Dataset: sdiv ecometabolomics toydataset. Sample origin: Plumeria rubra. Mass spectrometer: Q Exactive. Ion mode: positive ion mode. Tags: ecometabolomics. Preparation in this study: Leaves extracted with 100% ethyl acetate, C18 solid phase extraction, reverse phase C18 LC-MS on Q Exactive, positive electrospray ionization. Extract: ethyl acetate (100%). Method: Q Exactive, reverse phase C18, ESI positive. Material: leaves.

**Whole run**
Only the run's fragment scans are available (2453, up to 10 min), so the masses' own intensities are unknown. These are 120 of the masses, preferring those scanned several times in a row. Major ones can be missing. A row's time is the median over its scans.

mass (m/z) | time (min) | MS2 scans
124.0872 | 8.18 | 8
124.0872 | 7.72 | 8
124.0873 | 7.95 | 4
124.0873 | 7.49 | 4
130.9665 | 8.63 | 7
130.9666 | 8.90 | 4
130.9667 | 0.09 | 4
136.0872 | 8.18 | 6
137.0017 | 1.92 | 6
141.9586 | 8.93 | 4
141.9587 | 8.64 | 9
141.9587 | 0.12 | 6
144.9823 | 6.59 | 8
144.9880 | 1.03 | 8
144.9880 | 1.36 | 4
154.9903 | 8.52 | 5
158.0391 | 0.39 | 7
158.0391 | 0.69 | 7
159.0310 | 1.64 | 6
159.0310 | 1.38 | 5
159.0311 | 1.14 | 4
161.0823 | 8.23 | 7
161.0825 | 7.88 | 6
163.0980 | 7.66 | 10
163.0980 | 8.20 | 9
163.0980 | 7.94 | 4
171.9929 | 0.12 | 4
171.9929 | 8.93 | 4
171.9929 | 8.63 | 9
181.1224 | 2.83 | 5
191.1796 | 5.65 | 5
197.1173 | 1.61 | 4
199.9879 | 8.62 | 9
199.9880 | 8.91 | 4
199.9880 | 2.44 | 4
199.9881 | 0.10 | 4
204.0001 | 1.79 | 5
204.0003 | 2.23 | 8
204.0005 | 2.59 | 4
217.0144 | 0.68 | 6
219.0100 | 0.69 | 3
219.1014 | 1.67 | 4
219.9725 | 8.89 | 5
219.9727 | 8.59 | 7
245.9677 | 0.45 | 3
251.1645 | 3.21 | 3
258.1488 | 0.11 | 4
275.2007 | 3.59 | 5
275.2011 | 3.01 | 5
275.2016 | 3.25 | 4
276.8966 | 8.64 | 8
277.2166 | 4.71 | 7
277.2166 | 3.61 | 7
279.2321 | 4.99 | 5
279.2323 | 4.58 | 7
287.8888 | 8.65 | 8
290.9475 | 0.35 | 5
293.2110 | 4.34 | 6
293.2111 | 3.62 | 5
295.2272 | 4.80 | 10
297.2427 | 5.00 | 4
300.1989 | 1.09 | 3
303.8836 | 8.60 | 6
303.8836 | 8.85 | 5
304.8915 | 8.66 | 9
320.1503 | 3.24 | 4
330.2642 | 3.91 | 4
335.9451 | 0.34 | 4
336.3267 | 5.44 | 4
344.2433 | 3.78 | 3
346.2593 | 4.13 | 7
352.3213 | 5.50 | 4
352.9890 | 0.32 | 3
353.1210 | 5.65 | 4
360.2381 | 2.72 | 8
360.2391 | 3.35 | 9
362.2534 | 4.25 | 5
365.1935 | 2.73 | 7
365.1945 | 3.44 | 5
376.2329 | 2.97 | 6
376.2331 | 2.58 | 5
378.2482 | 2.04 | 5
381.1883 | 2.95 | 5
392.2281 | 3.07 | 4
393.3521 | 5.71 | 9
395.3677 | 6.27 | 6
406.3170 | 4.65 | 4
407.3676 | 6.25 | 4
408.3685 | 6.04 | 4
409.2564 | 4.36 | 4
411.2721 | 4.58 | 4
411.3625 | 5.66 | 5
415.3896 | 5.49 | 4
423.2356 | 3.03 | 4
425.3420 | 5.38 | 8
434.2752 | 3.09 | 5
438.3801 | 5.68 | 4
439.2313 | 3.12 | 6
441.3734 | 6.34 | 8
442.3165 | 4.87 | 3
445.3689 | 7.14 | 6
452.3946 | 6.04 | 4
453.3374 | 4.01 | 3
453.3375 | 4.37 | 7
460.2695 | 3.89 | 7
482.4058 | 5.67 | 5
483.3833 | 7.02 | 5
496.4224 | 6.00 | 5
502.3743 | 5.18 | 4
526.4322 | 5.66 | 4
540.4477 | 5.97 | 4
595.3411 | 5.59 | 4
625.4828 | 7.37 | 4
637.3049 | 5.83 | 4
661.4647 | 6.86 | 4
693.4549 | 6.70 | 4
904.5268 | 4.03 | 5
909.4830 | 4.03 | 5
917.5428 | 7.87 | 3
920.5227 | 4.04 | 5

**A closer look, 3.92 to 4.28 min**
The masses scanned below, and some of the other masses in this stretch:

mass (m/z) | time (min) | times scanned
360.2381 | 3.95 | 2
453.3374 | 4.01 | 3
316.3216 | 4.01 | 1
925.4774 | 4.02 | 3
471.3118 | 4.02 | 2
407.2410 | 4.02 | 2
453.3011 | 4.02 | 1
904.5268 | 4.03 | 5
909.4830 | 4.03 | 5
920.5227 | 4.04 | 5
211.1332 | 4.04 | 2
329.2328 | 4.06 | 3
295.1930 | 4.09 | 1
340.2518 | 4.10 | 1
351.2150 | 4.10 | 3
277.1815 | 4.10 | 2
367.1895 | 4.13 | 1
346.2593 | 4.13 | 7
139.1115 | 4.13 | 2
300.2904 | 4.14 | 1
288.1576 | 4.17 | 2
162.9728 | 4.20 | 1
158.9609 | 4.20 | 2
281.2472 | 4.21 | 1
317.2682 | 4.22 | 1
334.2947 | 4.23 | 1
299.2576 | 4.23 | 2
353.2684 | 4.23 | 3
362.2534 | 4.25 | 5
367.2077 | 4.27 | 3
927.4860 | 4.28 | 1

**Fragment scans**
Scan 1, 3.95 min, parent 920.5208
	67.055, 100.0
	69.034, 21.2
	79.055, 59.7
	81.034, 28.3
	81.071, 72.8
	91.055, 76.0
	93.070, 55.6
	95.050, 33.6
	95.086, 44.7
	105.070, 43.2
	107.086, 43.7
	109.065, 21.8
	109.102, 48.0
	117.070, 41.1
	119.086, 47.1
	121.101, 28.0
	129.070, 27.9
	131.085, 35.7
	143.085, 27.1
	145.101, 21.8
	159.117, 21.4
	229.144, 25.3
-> Small ions: 159.117 C12H15+, 145.101 C11H13+, 143.085 C11H11+, 131.085 C10H11+, 129.070 C10H9+, 121.101 C9H13+, 119.086 C9H11+, 117.070 C9H9+, 109.102 C8H13+, 109.065 C7H9O+, 107.086 C8H11+, 105.070 C8H9+, 95.086 C7H11+, 95.050 C6H7O+, 93.070 C7H9+, 91.055 C7H7+, 81.071 C6H9+, 81.034 C5H5O+, 79.055 C6H7+, 69.034 C4H5O+, 67.055 C5H7+. Formula: undetermined. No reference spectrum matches.

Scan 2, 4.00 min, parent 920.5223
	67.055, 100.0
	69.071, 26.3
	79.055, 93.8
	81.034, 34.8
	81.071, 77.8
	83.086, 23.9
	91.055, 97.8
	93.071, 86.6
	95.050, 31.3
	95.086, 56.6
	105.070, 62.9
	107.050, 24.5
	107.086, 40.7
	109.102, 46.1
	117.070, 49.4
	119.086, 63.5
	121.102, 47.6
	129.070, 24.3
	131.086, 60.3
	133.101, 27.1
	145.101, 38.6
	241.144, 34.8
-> Small ions: 145.101 C11H13+, 133.101 C10H13+, 131.086 C10H11+, 129.070 C10H9+, 121.102 C9H13+, 119.086 C9H11+, 117.070 C9H9+, 109.102 C8H13+, 107.086 C8H11+, 107.050 C7H7O+, 105.070 C8H9+, 95.086 C7H11+, 95.050 C6H7O+, 93.071 C7H9+, 91.055 C7H7+, 83.086 C6H11+, 81.071 C6H9+, 81.034 C5H5O+, 79.055 C6H7+, 69.071 C5H9+, 67.055 C5H7+. Formula: undetermined. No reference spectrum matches. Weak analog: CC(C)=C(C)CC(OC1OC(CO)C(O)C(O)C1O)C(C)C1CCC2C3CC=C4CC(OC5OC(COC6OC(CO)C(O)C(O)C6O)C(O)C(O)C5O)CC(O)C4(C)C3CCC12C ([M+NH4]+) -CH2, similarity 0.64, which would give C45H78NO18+.

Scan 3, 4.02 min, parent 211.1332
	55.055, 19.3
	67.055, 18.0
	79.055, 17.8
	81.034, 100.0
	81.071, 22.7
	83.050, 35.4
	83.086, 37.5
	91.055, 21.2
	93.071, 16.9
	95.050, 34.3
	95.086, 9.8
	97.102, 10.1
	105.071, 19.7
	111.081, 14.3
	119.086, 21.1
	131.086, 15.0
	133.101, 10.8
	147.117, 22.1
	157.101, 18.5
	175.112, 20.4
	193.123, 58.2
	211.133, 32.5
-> The ion is C12H19O3+. (p = 1.00).
Assigned peaks:
55.055: C4H7+
67.055: C5H7+
79.055: C6H7+
81.034: C5H5O+
81.071: C6H9+
83.050: C5H7O+
83.086: C6H11+
91.055: C7H7+
93.071: C7H9+
95.050: C6H7O+
95.086: C7H11+
97.102: C7H13+
105.071: C8H9+
111.081: C7H11O+
119.086: C9H11+
131.086: C10H11+
133.101: C10H13+
147.117: C11H15+
157.101: C12H13+
175.112: C12H15O+
193.123: C12H17O2+
211.133: C12H19O3+ (precursor)

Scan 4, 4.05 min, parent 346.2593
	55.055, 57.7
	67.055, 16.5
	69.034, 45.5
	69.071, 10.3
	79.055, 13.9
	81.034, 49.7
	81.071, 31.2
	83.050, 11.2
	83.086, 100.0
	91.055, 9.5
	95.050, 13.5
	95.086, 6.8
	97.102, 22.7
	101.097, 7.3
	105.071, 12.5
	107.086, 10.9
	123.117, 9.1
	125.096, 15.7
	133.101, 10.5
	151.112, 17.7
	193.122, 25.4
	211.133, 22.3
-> Likely formula C18H32O5 ([M+NH4]+, ion C18H36NO5+). (p = 0.86).
Assigned peaks:
55.055: C4H7+
67.055: C5H7+
69.034: C4H5O+
69.071: C5H9+
79.055: C6H7+
81.034: C5H5O+
81.071: C6H9+
83.050: C5H7O+
83.086: C6H11+
91.055: C7H7+
95.050: C6H7O+
95.086: C7H11+
97.102: C7H13+
101.097: C6H13O+
105.071: C8H9+
107.086: C8H11+
123.117: C9H15+
125.096: C8H13O+
133.101: C10H13+
151.112: C10H15O+

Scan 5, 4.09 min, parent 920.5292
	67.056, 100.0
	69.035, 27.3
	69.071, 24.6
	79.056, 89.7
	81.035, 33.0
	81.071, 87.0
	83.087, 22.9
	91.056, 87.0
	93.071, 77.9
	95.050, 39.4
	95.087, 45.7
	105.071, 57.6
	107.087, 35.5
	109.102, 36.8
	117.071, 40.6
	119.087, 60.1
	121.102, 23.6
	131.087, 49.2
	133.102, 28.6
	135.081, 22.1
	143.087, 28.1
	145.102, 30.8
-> Small ions: 145.102 C11H13+, 135.081 C9H11O+, 133.102 C10H13+, 131.087 C10H11+, 121.102 C9H13+, 119.087 C9H11+, 117.071 C9H9+, 109.102 C8H13+, 107.087 C8H11+, 105.071 C8H9+, 95.050 C6H7O+. Formula: undetermined. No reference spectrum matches.

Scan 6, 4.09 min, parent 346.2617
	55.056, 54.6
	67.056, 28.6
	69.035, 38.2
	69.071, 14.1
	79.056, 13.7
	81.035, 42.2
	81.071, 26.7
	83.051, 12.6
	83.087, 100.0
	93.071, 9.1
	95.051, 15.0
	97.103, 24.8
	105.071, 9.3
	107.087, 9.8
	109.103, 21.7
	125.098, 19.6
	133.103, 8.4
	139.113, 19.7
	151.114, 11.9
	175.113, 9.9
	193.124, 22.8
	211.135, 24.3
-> Small ions: 139.113 C9H15O+. Formula: undetermined. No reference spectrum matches.

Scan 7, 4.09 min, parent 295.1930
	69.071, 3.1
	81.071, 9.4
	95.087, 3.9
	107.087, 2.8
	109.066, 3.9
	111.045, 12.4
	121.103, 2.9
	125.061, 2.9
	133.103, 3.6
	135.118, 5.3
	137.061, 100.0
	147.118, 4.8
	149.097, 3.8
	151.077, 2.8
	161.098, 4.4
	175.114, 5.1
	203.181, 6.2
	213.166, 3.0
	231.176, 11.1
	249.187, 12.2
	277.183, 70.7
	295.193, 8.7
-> Precursor loses H2O to 277.183, CH2O2 to 249.187, CH2O2 + H2O to 231.176. Formula: undetermined. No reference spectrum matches.

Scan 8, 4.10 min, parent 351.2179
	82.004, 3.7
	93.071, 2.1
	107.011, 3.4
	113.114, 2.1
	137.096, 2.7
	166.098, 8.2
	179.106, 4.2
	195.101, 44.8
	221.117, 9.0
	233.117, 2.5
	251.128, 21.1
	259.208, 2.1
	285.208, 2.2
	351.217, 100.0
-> Comes out with scan 4, and together they fit one molecule, C18H32O5, as [M+NH4]+ there and [M+Na]+ here. From this scan alone: Tentative formulas, best first: C20H31O5+ 0.54. If right, neutral C20H30O5, [M+H]+. Assuming C20H31O5+: assigned product ions: 285.208 C16H29O4+, 251.128 C14H19O4+, 233.117 C14H17O3+, 221.117 C13H17O3+, 195.101 C11H15O3+, 137.096 C9H13O+, 93.071 C7H9+. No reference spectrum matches.

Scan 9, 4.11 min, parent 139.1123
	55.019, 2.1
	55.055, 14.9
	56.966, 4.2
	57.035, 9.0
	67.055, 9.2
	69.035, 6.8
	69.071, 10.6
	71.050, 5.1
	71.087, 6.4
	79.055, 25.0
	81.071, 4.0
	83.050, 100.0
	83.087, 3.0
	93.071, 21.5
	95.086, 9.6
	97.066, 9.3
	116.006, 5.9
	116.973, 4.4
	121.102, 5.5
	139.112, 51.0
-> Likely formula C9H14O ([M+H]+, ion C9H15O+). (p = 0.82).
Ranked candidates for C9H14O [M+H]+:
2,4-Nonadienal, CCCCC=CC=CC=O 0.25
2-pentylfuran, CCCCCc1ccco1 0.09
none of these 0.66
Assigned peaks:
57.035: C3H5O+
67.055: C5H7+
69.035: C4H5O+
69.071: C5H9+
71.050: C4H7O+
71.087: C5H11+
79.055: C6H7+
81.071: C6H9+
83.050: C5H7O+
93.071: C7H9+
95.086: C7H11+
97.066: C6H9O+
121.102: C9H13+
139.112: C9H15O+ (precursor)

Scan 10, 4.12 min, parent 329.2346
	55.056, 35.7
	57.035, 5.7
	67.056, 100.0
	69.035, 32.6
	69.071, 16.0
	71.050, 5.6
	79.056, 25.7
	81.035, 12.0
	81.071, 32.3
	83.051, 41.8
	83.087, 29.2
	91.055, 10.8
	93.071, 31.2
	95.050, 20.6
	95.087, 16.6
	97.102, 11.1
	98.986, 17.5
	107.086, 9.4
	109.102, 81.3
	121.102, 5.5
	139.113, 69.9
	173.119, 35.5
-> Appears at about the same time as scan 4, and the two masses fit one molecule, C18H32O5, as [M+NH4]+ there and [M+H]+ here. From this scan alone: Small ions: 139.113 C9H15O+, 121.102 C9H13+, 109.102 C8H13+, 107.086 C8H11+, 97.102 C7H13+, 95.087 C7H11+, 95.050 C6H7O+, 91.055 C7H7+, 71.050 C4H7O+. Formula: undetermined. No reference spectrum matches.

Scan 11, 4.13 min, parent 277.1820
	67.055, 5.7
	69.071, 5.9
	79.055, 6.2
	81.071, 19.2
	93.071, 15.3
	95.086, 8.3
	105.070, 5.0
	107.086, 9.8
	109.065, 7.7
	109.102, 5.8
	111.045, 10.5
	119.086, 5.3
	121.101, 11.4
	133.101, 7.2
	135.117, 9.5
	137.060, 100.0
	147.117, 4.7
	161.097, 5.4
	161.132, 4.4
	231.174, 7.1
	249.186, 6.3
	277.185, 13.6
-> The ion is C17H25O3+. (p = 1.00).
Assigned peaks:
67.055: C5H7+
69.071: C5H9+
79.055: C6H7+
81.071: C6H9+
93.071: C7H9+
95.086: C7H11+
105.070: C8H9+
107.086: C8H11+
109.065: C7H9O+
109.102: C8H13+
111.045: C6H7O2+
119.086: C9H11+
121.101: C9H13+
133.101: C10H13+
135.117: C10H15+
137.060: C8H9O2+
147.117: C11H15+
161.097: C11H13O+
161.132: C12H17+
231.174: C16H23O+
249.186: C16H25O2+

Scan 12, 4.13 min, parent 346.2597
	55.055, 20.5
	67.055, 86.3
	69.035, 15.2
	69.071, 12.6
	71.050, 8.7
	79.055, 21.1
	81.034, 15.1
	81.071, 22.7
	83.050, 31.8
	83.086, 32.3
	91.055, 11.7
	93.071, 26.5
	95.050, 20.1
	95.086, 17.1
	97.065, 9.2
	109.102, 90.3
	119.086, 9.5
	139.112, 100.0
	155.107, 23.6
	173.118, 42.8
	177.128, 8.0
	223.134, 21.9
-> Likely formula C18H32O5 ([M+NH4]+, ion C18H36NO5+). (p = 0.99).
Assigned peaks:
55.055: C4H7+
67.055: C5H7+
69.035: C4H5O+
69.071: C5H9+
71.050: C4H7O+
79.055: C6H7+
81.034: C5H5O+
81.071: C6H9+
83.050: C5H7O+
83.086: C6H11+
91.055: C7H7+
93.071: C7H9+
95.050: C6H7O+
95.086: C7H11+
97.065: C6H9O+
109.102: C8H13+
119.086: C9H11+
139.112: C9H15O+
155.107: C9H15O2+
173.118: C9H17O3+
177.128: C12H17O+

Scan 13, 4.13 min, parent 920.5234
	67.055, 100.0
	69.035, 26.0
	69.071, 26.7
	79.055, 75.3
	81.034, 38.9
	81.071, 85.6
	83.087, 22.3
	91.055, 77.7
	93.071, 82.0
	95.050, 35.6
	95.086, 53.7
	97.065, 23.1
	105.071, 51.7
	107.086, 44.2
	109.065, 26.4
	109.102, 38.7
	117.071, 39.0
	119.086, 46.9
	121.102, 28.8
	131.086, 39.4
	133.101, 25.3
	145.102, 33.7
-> Ion C45H78NO18+; neutral C45H74O18, RDBE 9; structure open.
Assigned peaks:
67.055: C5H7+
69.035: C4H5O+
69.071: C5H9+
79.055: C6H7+
81.034: C5H5O+
81.071: C6H9+
83.087: C6H11+
91.055: C7H7+
93.071: C7H9+
95.050: C6H7O+
95.086: C7H11+
97.065: C6H9O+
105.071: C8H9+
107.086: C8H11+
109.065: C7H9O+
109.102: C8H13+
117.071: C9H9+
119.086: C9H11+
121.102: C9H13+
131.086: C10H11+
133.101: C10H13+
145.102: C11H13+

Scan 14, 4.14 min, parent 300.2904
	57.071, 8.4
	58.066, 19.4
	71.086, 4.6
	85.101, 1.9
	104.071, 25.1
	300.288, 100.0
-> Tentative formulas, best first: C18H38NO2+ 0.83. If right, neutral C18H37NO2, [M+H]+. Assuming C18H38NO2+: fragment formulas: 104.071 C4H10NO2+, 85.101 C6H13+, 71.086 C5H11+, 58.066 C3H8N+, 57.071 C4H9+. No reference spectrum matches.

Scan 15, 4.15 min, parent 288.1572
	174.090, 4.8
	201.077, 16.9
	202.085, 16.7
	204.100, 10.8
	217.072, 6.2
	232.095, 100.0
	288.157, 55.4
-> Precursor loses C4H8 to 232.095. Formula: undetermined. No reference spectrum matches.

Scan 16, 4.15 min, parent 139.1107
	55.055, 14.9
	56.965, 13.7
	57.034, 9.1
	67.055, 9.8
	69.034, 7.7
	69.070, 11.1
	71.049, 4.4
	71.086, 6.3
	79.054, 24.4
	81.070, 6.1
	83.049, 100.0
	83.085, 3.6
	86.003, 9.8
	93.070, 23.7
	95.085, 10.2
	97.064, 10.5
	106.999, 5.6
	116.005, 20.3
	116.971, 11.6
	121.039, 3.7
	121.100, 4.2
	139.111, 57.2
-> Likely formula C9H14O ([M+H]+, ion C9H15O+). (p = 0.81).
Ranked candidates for C9H14O [M+H]+:
2,4-Nonadienal, CCCCC=CC=CC=O 0.42
2-pentylfuran, CCCCCc1ccco1 0.09
none of these 0.49
Assigned peaks:
55.055: C4H7+
57.034: C3H5O+
67.055: C5H7+
69.034: C4H5O+
69.070: C5H9+
71.049: C4H7O+
71.086: C5H11+
79.054: C6H7+
81.070: C6H9+
83.049: C5H7O+
93.070: C7H9+
95.085: C7H11+
97.064: C6H9O+
139.111: C9H15O+ (precursor)

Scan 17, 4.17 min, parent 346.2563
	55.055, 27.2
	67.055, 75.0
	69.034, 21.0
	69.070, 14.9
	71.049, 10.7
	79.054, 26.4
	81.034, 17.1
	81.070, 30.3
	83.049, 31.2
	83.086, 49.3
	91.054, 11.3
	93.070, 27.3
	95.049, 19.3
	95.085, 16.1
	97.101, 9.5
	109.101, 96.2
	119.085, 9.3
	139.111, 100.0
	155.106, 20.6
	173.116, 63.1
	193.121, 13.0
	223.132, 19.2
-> Likely formula C18H32O5 ([M+NH4]+, ion C18H36NO5+). (p = 0.99).
Assigned peaks:
55.055: C4H7+
67.055: C5H7+
69.034: C4H5O+
69.070: C5H9+
71.049: C4H7O+
79.054: C6H7+
81.034: C5H5O+
81.070: C6H9+
83.049: C5H7O+
83.086: C6H11+
91.054: C7H7+
93.070: C7H9+
95.049: C6H7O+
95.085: C7H11+
97.101: C7H13+
109.101: C8H13+
119.085: C9H11+
155.106: C9H15O2+

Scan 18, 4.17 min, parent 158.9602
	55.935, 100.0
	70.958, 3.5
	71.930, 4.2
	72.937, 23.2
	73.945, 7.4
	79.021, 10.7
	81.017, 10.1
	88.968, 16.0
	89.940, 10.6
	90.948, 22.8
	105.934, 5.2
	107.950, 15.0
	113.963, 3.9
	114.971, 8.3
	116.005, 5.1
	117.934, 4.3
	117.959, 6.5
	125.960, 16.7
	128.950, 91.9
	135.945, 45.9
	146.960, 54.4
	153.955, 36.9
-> Reads as inorganic or metal-containing ion. (p = 0.80)

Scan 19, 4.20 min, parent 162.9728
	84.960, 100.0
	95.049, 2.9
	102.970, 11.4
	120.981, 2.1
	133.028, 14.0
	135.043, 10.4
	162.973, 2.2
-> Probably not a sample metabolite as such: calcium adduct ion, CaC3H7O3S+. (p = 0.60)

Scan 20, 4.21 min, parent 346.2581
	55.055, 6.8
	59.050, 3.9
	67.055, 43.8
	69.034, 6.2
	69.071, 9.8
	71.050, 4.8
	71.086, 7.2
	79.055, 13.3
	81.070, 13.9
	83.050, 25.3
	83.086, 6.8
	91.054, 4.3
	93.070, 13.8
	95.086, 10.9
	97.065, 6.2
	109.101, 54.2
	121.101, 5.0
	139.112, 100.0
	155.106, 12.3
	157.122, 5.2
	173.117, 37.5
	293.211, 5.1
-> Likely formula C18H32O5 ([M+NH4]+, ion C18H36NO5+). (p = 0.99).
Assigned peaks:
55.055: C4H7+
67.055: C5H7+
69.034: C4H5O+
69.071: C5H9+
71.050: C4H7O+
71.086: C5H11+
79.055: C6H7+
81.070: C6H9+
83.050: C5H7O+
83.086: C6H11+
91.054: C7H7+
93.070: C7H9+
95.086: C7H11+
97.065: C6H9O+
109.101: C8H13+
121.101: C9H13+
139.112: C9H15O+
155.106: C9H15O2+
157.122: C9H17O2+
173.117: C9H17O3+
293.211: C18H29O3+

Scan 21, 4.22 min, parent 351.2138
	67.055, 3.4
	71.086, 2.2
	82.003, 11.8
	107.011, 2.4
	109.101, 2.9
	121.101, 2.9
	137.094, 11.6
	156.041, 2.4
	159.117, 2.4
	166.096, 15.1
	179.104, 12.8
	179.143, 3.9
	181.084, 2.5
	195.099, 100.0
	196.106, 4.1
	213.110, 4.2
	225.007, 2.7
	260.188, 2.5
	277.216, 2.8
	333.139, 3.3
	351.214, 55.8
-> Elutes with scan 4, and together they fit one molecule, C18H32O5, as [M+NH4]+ there and [M+Na]+ here. The ion is then C18H32NaO5+.
Assigned peaks:
137.094: C7H14NaO+
179.104: C9H16NaO2+
195.099: C9H16NaO3+
213.110: C9H18NaO4+
351.214: C18H32NaO5+ (precursor)

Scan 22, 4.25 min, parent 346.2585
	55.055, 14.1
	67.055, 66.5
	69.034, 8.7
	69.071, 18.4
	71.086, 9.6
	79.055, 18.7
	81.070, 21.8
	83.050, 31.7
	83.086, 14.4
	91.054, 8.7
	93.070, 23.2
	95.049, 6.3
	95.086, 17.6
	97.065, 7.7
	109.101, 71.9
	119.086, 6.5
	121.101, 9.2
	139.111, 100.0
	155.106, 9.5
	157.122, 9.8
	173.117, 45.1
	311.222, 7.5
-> Likely formula C18H32O5 ([M+NH4]+, ion C18H36NO5+). (p = 0.99).
Assigned peaks:
55.055: C4H7+
67.055: C5H7+
69.034: C4H5O+
69.071: C5H9+
71.086: C5H11+
79.055: C6H7+
81.070: C6H9+
83.050: C5H7O+
83.086: C6H11+
91.054: C7H7+
93.070: C7H9+
95.049: C6H7O+
95.086: C7H11+
97.065: C6H9O+
109.101: C8H13+
119.086: C9H11+
121.101: C9H13+
139.111: C9H15O+
155.106: C9H15O2+
157.122: C9H17O2+
173.117: C9H17O3+
311.222: C18H31O4+

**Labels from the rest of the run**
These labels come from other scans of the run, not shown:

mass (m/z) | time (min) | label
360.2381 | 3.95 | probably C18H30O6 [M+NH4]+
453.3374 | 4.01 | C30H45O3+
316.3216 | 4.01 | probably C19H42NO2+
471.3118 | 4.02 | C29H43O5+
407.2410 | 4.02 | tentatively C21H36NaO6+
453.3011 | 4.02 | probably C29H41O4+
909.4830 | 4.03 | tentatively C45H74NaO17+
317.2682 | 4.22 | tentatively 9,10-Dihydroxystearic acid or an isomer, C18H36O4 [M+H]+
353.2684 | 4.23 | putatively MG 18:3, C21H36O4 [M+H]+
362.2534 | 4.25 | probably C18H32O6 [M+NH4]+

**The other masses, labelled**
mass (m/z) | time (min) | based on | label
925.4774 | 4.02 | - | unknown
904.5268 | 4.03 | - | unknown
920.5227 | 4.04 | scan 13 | C45H78NO18+
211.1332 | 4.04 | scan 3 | C12H19O3+
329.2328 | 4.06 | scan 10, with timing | probably [M+H]+ of the molecule that gives 346.2593 (C18H32O5)
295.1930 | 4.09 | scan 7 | unknown
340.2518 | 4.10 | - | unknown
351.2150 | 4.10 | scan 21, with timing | probably [M+Na]+ of the molecule that gives 346.2593 (C18H32O5)
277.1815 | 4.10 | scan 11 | C17H25O3+
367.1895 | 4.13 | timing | probably [M+K]+ of the molecule that gives 346.2593 (C18H32O5)
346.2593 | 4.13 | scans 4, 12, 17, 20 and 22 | probably C18H32O5 [M+NH4]+
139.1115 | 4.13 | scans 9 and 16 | probably C9H14O [M+H]+
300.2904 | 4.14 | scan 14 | unknown
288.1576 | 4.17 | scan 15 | unknown
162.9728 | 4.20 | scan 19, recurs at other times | probably a calcium adduct ion (perhaps background, or a peak's tail)
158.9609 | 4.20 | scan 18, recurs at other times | probably an inorganic or metal-containing ion (perhaps background, or a peak's tail)
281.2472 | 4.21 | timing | probably [M+H-2H2O]+ of the molecule that gives 317.2682 (tentatively 9,10-Dihydroxystearic acid or an isomer)
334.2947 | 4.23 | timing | probably [M+NH4]+ of the molecule that gives 317.2682 (tentatively 9,10-Dihydroxystearic acid or an isomer)
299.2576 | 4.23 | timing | probably [M+H-H2O]+ of the molecule that gives 317.2682 (tentatively 9,10-Dihydroxystearic acid or an isomer)
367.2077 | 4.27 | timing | probably [M+Na]+ of the molecule that gives 362.2534 (C18H32O6)
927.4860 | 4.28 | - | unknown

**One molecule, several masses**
- At 4.13 min, 4 masses probably come from one molecule, C18H32O5: 346.2593 [M+NH4]+, 329.2328 [M+H]+, 351.2150 [M+Na]+ and 367.1895 [M+K]+.
- At 4.22 min, 4 masses probably come from one molecule, tentatively 9,10-Dihydroxystearic acid or an isomer (C18H36O4): 317.2682 [M+H]+, 334.2947 [M+NH4]+, 299.2576 [M+H-H2O]+ and 281.2472 [M+H-2H2O]+.
- At 4.25 min, 2 masses probably come from one molecule, C18H32O6: 362.2534 [M+NH4]+ and 367.2077 [M+Na]+.